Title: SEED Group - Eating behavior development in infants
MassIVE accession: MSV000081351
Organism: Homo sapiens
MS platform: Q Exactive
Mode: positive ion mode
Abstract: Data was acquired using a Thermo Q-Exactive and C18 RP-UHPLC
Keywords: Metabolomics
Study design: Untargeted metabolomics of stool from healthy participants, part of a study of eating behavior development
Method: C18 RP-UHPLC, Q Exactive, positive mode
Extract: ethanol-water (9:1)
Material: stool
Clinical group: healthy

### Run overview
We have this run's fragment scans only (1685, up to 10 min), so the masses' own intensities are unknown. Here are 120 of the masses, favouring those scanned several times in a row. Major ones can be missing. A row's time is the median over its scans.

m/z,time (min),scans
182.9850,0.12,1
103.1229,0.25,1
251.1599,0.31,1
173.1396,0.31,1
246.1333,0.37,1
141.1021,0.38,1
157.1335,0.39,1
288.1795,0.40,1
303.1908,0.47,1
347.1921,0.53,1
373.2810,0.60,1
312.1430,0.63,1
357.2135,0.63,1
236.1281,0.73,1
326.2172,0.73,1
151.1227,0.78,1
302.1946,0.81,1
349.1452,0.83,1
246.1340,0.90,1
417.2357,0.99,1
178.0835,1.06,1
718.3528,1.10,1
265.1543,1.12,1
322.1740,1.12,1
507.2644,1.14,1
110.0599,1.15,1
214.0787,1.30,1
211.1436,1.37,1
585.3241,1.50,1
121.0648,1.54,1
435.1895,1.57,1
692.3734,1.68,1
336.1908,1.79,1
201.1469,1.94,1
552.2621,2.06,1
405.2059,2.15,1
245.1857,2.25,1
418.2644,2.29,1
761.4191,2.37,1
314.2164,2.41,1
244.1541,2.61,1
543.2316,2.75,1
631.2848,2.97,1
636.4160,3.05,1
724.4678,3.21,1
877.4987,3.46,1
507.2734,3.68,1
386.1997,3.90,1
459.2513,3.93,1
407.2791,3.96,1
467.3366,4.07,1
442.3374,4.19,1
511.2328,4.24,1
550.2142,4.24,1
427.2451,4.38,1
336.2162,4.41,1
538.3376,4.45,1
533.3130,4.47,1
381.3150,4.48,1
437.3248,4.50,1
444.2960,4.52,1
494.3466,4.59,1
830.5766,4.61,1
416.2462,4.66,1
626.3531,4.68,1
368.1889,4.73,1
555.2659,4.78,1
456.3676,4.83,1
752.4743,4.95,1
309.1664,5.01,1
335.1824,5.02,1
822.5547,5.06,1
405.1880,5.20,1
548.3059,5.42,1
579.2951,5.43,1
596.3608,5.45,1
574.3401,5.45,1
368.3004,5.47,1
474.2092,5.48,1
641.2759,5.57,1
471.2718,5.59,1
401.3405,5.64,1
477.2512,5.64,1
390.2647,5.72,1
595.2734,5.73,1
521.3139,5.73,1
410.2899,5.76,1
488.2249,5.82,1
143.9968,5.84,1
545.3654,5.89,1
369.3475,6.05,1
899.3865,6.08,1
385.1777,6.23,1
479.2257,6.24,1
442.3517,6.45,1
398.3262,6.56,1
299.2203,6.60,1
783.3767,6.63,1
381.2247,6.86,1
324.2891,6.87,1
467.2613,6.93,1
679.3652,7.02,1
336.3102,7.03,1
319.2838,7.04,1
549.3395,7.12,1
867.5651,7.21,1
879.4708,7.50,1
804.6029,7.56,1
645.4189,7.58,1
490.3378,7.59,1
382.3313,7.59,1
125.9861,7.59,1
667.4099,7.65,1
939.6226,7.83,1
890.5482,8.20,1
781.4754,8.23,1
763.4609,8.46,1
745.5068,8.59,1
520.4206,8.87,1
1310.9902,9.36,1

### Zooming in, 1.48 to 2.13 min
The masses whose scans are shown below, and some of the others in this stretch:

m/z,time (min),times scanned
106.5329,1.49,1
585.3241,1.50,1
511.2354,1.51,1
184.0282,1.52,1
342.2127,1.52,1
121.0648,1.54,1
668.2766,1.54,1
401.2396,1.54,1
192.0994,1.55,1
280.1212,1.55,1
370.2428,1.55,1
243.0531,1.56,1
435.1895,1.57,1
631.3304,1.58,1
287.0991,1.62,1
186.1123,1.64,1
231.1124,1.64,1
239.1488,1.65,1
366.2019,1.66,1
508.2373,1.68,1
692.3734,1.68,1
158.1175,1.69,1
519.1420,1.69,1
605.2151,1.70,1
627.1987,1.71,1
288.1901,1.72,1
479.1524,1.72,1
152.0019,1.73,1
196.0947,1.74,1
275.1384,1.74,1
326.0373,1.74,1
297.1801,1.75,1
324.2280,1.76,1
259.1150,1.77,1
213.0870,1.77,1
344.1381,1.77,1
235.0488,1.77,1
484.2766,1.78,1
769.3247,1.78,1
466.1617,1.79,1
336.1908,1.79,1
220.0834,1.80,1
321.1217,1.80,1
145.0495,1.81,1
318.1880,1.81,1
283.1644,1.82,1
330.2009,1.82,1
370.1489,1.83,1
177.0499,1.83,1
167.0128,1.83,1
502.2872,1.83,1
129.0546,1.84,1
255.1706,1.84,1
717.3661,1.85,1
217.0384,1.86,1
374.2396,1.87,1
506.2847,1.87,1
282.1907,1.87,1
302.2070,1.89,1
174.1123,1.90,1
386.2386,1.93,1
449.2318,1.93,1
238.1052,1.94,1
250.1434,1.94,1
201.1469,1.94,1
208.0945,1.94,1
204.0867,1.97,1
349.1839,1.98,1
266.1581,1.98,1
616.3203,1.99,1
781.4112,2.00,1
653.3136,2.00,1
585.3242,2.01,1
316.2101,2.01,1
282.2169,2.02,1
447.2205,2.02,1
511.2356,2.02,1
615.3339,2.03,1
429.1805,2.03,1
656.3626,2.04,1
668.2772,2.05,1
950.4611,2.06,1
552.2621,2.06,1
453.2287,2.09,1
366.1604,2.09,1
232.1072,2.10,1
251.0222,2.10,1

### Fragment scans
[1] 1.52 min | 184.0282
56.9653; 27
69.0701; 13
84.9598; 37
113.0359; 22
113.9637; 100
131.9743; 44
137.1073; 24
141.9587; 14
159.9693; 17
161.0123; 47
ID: No annotation.

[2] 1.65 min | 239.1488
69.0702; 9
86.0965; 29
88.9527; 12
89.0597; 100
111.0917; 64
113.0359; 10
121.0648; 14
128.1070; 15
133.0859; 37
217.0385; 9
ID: Low-mass fragments fit 133.0859 C6H13O3+, 128.1070 C7H14NO+, 111.0917 C6H11N2+, 89.0597 C4H9O2+, 86.0965 C5H12N+.

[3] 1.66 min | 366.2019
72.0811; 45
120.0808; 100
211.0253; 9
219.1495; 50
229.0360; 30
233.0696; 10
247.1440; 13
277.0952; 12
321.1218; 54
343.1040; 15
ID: C18H28N3O5+; most likely C18H27N3O5 as [M+H]+. No structure assigned.
Peak assignments: 277.0952: C14H15NO5+•; 247.1440: C14H19N2O2+; 219.1495: C13H19N2O+; 120.0808: C8H10N+; 72.0811: C4H10N+

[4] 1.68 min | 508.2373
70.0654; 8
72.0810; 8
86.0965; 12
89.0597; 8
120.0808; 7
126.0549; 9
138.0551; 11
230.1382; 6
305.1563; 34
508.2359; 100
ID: C20H39NNaO12+; most likely C20H39NO12 as [M+Na]+. No structure assigned. This scan alone may not settle the call.
Peak assignments: 508.2359: precursor; 305.1563: C12H26NaO7+; 230.1382: C11H20NO4+; 138.0551: C7H8NO2+; 126.0549: C6H8NO2+; 120.0808: C8H10N+; 89.0597: C4H9O2+; 86.0965: C5H12N+; 72.0810: C4H10N+; 70.0654: C4H8N+
Candidates for C20H39NO12 [M+Na]+, with the chance of each: CC(=O)NC1C(OCCOCCOCCOCCOCCOCCO)OC(CO)C(O)C1O (in silico): 17%; not listed: 83%

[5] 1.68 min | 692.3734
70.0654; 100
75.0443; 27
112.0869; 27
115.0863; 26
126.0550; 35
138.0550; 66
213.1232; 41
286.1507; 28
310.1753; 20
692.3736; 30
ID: C31H50N9O9+; most likely C31H49N9O9 as [M+H]+. No structure assigned.
Peak assignments: 692.3736: precursor; 310.1753: C15H24N3O4+; 286.1507: C11H20N5O4+; 213.1232: C10H17N2O3+; 138.0550: C7H8NO2+; 126.0550: C6H8NO2+; 115.0863: C5H11N2O+; 112.0869: C5H10N3+; 75.0443: C3H7O2+; 70.0654: C4H8N+

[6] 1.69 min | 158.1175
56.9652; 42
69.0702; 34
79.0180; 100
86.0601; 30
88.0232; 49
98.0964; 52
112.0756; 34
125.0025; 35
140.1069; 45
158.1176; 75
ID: Composition C8H16NO2+; not identified further. This scan alone may not settle the call.
Peak assignments: 158.1176: precursor; 79.0180: C5H3O+; 69.0702: C5H9+ (C3H7NO2 lost)

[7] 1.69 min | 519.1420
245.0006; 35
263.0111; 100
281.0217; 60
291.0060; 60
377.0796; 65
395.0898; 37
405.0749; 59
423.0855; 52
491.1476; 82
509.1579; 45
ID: Mass differences fit CO to 491.1476.

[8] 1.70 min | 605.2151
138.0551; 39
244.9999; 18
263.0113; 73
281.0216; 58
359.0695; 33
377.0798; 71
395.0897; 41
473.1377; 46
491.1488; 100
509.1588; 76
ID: Low-mass fragments fit 138.0551 C7H8NO2+.

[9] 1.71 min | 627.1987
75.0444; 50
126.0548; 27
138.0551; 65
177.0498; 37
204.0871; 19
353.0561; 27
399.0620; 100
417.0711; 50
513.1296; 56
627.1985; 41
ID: Tentative formulas, best first: C22H35N4O17+, score 0.25. Low-mass fragments fit 138.0551 C7H8NO2+, 126.0548 C6H8NO2+, 75.0444 C3H7O2+.

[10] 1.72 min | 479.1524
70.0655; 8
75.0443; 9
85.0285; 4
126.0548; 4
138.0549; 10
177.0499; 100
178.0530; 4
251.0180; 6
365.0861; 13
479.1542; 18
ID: Low-mass fragments fit 138.0549 C7H8NO2+, 75.0443 C3H7O2+, 70.0655 C4H8N+.

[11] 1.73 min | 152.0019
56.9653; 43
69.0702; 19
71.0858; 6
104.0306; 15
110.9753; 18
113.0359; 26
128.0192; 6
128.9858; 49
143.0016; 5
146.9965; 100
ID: Likely metal adduct ion.

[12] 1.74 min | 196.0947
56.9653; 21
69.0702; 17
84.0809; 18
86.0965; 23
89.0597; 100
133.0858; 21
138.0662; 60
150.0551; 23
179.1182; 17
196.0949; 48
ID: Tentative composition C8H15NNaO3+. Another ion of the same compound would help confirm this.
Peak assignments: 196.0949: precursor; 133.0858: C6H13O3+ (C2H2NNa lost); 89.0597: C4H9O2+; 86.0965: C5H12N+; 84.0809: C5H10N+; 69.0702: C5H9+

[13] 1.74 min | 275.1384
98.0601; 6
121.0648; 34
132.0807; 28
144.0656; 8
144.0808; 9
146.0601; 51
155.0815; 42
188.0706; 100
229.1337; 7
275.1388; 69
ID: Probably not a sample metabolite as such: calcium adduct ion, CaC9H26NO4Na+.

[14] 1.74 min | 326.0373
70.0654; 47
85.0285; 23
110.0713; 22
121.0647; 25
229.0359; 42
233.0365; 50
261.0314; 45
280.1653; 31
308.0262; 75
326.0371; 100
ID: Likely Urothion, CSc1c(C(O)CO)sc2nc3nc(N)[nH]c(=O)c3nc12 (C11H11N5O3S2, [M+H]+). Likely class: Pteridines and derivatives.
Peak assignments: 326.0371: precursor; 308.0262: C11H10N5O2S2+ (H2O lost); 261.0314: C10H7N5O2S+•; 233.0365: C9H7N5OS+•; 121.0647: C8H9O+; 110.0713: C5H8N3+; 85.0285: C4H5O2+; 70.0654: C4H8N+
Candidates for C11H11N5O3S2 [M+H]+, with the chance of each: Urothion, CSc1c(C(O)CO)sc2nc3nc(N)[nH]c(=O)c3nc12: 83%; not listed: 17%

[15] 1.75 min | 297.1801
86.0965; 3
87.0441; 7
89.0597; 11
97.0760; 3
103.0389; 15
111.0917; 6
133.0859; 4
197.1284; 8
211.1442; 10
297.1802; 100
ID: Tentative formulas, best first: C15H25N2O4+, score 0.31. Low-mass fragments fit 133.0859 C6H13O3+, 111.0917 C6H11N2+, 103.0389 C4H7O3+, 97.0760 C5H9N2+, 89.0597 C4H9O2+, 87.0441 C4H7O2+, 86.0965 C5H12N+.

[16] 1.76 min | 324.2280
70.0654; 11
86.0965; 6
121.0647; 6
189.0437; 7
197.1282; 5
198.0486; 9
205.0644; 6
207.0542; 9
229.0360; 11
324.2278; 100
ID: Tentative composition C17H30N3O3+. This scan alone may not settle the call.

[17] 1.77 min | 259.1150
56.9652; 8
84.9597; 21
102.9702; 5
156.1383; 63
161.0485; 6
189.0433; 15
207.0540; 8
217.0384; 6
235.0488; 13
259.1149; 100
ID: Tentative composition C10H20NaO6+. Another ion of the same compound would help confirm this. Some main peaks are unassigned, so the spectrum may be mixed.

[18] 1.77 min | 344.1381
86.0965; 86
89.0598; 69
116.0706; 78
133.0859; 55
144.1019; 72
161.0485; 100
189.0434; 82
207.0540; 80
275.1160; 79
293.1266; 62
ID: Low-mass fragments fit 144.1019 C7H14NO2+, 133.0859 C6H13O3+, 116.0706 C5H10NO2+, 89.0598 C4H9O2+, 86.0965 C5H12N+.

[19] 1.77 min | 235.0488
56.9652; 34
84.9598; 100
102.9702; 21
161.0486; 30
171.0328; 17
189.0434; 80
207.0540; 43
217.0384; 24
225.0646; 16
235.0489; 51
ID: Probably not a sample metabolite as such: calcium adduct ion, CaC7H15O6+.

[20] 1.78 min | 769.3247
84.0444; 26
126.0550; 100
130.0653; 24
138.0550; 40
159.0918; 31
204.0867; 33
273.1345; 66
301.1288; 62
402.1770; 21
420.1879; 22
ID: Tentative composition C33H49N6O15+.
Peak assignments: 420.1879: C19H26N5O6+; 273.1345: C14H17N4O2+; 204.0867: C8H14NO5+; 159.0918: C10H11N2+; 138.0550: C7H8NO2+; 130.0653: C9H8N+; 126.0550: C6H8NO2+; 84.0444: C4H6NO+

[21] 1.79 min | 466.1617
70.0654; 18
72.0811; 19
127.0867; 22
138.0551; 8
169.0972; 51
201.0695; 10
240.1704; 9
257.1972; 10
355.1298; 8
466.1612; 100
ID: Tentative formulas, best first: C19H29N3NaO7S+, score 0.16; C24H24N3O7+, score 0.13. Low-mass fragments fit 169.0972 C8H13N2O2+, 138.0551 C7H8NO2+, 127.0867 C6H11N2O+, 72.0811 C4H10N+, 70.0654 C4H8N+.

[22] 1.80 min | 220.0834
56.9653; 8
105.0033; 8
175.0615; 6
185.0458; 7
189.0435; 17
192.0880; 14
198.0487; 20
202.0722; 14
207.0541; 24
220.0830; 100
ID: Tentative composition C9H10N5O2+.

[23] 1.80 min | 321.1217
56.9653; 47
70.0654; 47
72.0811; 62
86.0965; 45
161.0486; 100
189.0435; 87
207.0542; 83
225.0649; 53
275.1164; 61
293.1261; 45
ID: Mass differences fit CO to 293.1261, CH2O2 to 275.1164. Low-mass fragments fit 86.0965 C5H12N+, 72.0811 C4H10N+, 70.0654 C4H8N+.

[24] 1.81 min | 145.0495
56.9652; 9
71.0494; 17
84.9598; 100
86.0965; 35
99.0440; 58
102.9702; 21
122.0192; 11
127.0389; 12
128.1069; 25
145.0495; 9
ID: Mass differences fit H2O to 127.0389, CH2O2 to 99.0440, C2H2O3 to 71.0494. Low-mass fragments fit 127.0389 C6H7O3+, 99.0440 C5H7O2+, 71.0494 C4H7O+.

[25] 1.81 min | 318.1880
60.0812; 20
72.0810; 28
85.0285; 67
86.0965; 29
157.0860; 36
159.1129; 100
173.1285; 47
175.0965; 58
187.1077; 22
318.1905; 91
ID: C15H28NO6+; most likely C15H27NO6 as [M+H]+. No structure assigned.
Peak assignments: 318.1905: precursor; 175.0965: C8H15O4+; 157.0860: C8H13O3+; 86.0965: C5H12N+; 85.0285: C4H5O2+; 72.0810: C4H10N+; 60.0812: C3H10N+

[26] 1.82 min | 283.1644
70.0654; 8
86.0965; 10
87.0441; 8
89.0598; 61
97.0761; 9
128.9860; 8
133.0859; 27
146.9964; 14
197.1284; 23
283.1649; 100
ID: Tentative formulas, best first: C14H23N2O4+, score 0.68. The first would be C14H22N2O4 as [M+H]+. Under C14H23N2O4+: peaks explained: 197.1284 C10H17N2O2+, 97.0761 C5H9N2+, 87.0441 C4H7O2+, 86.0965 C5H12N+, 70.0654 C4H8N+.

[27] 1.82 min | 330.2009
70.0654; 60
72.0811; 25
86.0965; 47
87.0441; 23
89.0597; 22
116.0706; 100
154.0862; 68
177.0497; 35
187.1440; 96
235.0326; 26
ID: Low-mass fragments fit 154.0862 C8H12NO2+, 116.0706 C5H10NO2+, 89.0597 C4H9O2+, 87.0441 C4H7O2+, 86.0965 C5H12N+, 72.0811 C4H10N+, 70.0654 C4H8N+.

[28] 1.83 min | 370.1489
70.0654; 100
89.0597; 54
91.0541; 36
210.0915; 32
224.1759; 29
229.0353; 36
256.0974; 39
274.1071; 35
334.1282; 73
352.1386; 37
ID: Mass differences fit H2O to 352.1386, 2 H2O to 334.1282. Low-mass fragments fit 91.0541 C7H7+, 89.0597 C4H9O2+, 70.0654 C4H8N+.

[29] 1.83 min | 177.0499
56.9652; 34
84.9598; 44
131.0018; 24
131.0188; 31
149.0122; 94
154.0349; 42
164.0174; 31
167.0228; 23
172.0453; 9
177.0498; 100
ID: Not annotated.

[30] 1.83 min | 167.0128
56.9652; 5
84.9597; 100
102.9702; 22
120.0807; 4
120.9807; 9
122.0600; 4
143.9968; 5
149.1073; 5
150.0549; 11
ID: Likely inorganic or metal-containing ion.

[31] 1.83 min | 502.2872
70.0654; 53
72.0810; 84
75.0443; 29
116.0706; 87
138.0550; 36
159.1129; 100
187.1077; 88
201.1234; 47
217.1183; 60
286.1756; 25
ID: Tentatively CC(C)C(NC(=O)C(N)CO)C(=O)NC(C(=O)NC(C(=O)N1CCCC1C(=O)O)C(C)O)C(C)C or a related isomer (C22H39N5O8, [M+H]+). Likely class: Carboxylic acids and derivatives.
Peak assignments: 286.1756: C13H24N3O4+; 217.1183: C9H17N2O4+; 201.1234: C9H17N2O3+; 187.1077: C8H15N2O3+; 159.1129: C7H15N2O2+; 138.0550: C7H8NO2+; 116.0706: C5H10NO2+; 75.0443: C3H7O2+; 72.0810: C4H10N+; 70.0654: C4H8N+
Candidates for C22H39N5O8 [M+H]+, with the chance of each: CC(C)C(NC(=O)C(N)CO)C(=O)NC(C(=O)NC(C(=O)N1CCCC1C(=O)O)C(C)O)C(C)C: 16%; not listed: 84%

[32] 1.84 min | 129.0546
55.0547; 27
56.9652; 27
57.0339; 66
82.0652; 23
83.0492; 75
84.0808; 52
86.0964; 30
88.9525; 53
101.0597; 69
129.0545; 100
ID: Mass differences fit CO to 101.0597, CH2O2 to 83.0492, C2H2O3 to 55.0547. Low-mass fragments fit 101.0597 C5H9O2+, 83.0492 C5H7O+, 57.0339 C3H5O+, 55.0547 C4H7+.

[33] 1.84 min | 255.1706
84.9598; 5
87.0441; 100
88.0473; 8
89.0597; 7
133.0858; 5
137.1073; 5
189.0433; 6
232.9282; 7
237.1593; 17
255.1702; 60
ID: Tentative composition C13H23N2O3+. This scan alone may not settle the call.
Peak assignments: 255.1702: precursor; 237.1593: C13H21N2O2+ (H2O lost); 137.1073: C8H13N2+; 87.0441: C4H7O2+

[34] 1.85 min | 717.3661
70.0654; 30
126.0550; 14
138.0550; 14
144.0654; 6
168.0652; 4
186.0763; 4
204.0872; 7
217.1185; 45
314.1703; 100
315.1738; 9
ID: Low-mass fragments fit 144.0654 C6H10NO3+, 138.0550 C7H8NO2+, 126.0550 C6H8NO2+, 70.0654 C4H8N+.

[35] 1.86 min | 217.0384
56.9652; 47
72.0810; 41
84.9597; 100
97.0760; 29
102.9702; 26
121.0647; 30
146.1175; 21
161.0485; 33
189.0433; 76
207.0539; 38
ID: Probably not a sample metabolite as such: calcium adduct ion, CaC7H13O5+.

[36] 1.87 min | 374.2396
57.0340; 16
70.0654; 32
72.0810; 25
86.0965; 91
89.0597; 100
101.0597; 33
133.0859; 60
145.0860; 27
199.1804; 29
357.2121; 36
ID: Composition C15H36NO9+; not identified further.
Peak assignments: 357.2121: C15H33O9+ (NH3 lost); 145.0860: C7H13O3+; 133.0859: C6H13O3+; 101.0597: C5H9O2+; 89.0597: C4H9O2+; 57.0340: C3H5O+

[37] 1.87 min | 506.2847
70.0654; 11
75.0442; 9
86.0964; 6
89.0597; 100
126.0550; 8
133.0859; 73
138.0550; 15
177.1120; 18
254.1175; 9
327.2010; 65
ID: Low-mass fragments fit 138.0550 C7H8NO2+, 133.0859 C6H13O3+, 126.0550 C6H8NO2+, 89.0597 C4H9O2+, 86.0964 C5H12N+, 75.0442 C3H7O2+, 70.0654 C4H8N+.

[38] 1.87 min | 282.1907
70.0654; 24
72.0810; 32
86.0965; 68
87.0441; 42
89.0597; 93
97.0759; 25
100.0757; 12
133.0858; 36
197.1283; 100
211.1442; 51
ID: Composition C12H28NO6+; not identified further.
Peak assignments: 133.0858: C6H13O3+; 89.0597: C4H9O2+; 87.0441: C4H7O2+

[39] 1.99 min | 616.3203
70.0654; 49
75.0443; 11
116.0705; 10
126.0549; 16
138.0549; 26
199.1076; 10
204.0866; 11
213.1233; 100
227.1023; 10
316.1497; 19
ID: Low-mass fragments fit 138.0549 C7H8NO2+, 126.0549 C6H8NO2+, 116.0705 C5H10NO2+, 75.0443 C3H7O2+, 70.0654 C4H8N+.

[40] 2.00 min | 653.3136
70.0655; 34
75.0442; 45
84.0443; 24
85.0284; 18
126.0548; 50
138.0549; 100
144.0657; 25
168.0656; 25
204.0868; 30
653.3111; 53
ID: Tentative composition C29H45N6O11+.
Peak assignments: 653.3111: precursor; 204.0868: C8H14NO5+; 168.0656: C8H10NO3+; 144.0657: C6H10NO3+; 138.0549: C7H8NO2+; 126.0548: C6H8NO2+; 85.0284: C4H5O2+; 84.0443: C4H6NO+; 75.0442: C3H7O2+; 70.0655: C4H8N+
Candidates for C29H44N6O11 [M+H]+, with the chance of each: CC(=O)NC1C(NC(=O)C(CC(=O)NC(CC(C)C)C(=O)NC(C(N)=O)C(C)O)NC(=O)c2ccccc2)OC(CO)C(O)C1O: 15%; CC(=O)NC1C(NC(=O)CC(NC(=O)c2ccccc2)C(=O)NC(CC(C)C)C(=O)NC(C(N)=O)C(C)O)OC(CO)C(O)C1O: 12%; CC(=O)NC1C(NC(=O)CNC(=O)CNC(=O)C(Cc2ccccc2)NC(=O)C(CC(=O)NO)CC(C)C)OC(CO)C(O)C1O: 4%; not listed: 69%

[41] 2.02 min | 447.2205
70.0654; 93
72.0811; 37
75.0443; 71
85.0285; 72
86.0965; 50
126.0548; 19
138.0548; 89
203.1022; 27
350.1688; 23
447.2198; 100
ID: Tentative composition C20H32N4NaO6+. Another ion of the same compound would help confirm this.
Peak assignments: 447.2198: precursor; 350.1688: C15H25N3NaO5+ (C5H7NO lost); 203.1022: C8H15N2O4+; 138.0548: C7H8NO2+; 126.0548: C6H8NO2+; 86.0965: C5H12N+; 85.0285: C4H5O2+; 75.0443: C3H7O2+; 72.0811: C4H10N+; 70.0654: C4H8N+

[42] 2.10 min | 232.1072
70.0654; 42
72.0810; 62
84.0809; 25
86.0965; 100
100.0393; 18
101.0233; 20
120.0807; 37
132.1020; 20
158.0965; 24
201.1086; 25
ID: Low-mass fragments fit 158.0965 C11H12N+, 120.0807 C8H10N+, 100.0393 C4H6NO2+, 86.0965 C5H12N+, 84.0809 C5H10N+, 72.0810 C4H10N+, 70.0654 C4H8N+.

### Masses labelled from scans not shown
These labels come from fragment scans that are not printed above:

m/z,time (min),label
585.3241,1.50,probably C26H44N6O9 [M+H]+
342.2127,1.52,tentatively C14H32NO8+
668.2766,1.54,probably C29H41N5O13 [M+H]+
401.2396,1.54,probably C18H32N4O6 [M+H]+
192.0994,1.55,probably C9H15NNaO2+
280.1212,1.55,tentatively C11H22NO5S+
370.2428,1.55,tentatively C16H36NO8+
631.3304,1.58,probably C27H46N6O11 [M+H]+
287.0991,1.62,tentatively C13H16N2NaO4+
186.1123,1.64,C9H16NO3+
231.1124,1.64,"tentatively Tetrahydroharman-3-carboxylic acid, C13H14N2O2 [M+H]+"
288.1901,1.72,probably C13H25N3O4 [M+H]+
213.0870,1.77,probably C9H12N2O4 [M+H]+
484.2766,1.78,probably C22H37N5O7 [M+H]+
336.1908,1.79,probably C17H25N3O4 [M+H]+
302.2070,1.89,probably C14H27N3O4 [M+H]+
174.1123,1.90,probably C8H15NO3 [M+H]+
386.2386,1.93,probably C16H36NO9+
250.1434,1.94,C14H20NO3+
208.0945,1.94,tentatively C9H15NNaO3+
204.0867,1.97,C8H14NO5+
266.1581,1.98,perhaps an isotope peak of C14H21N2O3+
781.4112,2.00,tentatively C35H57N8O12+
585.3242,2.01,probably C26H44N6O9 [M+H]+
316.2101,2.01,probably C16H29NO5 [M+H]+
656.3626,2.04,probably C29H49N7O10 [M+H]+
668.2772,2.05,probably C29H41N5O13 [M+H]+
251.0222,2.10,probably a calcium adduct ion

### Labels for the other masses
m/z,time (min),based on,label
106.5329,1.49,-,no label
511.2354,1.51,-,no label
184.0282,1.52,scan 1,no label
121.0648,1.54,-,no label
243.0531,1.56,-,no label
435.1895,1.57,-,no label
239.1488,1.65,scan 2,no label
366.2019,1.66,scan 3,probably C18H27N3O5 [M+H]+
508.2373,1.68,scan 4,probably C20H39NO12 [M+Na]+
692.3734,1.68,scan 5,probably C31H49N9O9 [M+H]+
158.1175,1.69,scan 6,probably C8H16NO2+
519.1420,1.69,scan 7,no label
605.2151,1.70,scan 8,no label
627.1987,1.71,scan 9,no label
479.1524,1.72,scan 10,no label
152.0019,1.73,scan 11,probably a metal adduct ion
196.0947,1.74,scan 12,tentatively C8H15NNaO3+
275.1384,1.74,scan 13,probably a calcium adduct ion
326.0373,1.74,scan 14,"likely Urothion, C11H11N5O3S2 [M+H]+"
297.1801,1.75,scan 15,no label
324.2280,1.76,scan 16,tentatively C17H30N3O3+
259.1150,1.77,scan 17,tentatively C10H20NaO6+ (the spectrum may be mixed)
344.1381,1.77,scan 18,no label
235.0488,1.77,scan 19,probably a calcium adduct ion
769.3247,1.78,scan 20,tentatively C33H49N6O15+
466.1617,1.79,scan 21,no label
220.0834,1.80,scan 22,tentatively C9H10N5O2+
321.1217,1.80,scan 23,no label
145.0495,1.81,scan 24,no label
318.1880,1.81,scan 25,probably C15H27NO6 [M+H]+
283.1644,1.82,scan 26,no label
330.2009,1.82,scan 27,no label
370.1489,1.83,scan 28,no label
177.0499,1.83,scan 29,no label
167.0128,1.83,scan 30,probably an inorganic or metal-containing ion
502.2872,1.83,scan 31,"tentatively CC(C)C(NC(=O)C(N)CO)C(=O)NC(C(=O)NC(C(=O)N1CCCC1C(=O)O)C(C)O)C(C)C or an isomer, C22H39N5O8 [M+H]+"
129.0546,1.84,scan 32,no label
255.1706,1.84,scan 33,tentatively C13H23N2O3+
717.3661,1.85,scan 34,no label
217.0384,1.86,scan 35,probably a calcium adduct ion
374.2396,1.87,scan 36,C15H36NO9+
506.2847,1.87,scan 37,no label
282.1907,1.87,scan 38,C12H28NO6+
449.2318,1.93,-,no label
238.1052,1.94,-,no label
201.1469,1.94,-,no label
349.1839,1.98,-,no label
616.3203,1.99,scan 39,no label
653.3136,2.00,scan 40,tentatively C29H45N6O11+
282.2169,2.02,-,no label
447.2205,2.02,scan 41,tentatively C20H32N4NaO6+
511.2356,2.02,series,"likely an ethoxylated polymer, in a series 44.026 Da apart in neutral mass"
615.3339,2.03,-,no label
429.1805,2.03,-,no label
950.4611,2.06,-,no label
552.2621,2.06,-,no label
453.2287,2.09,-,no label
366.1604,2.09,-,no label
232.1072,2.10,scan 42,no label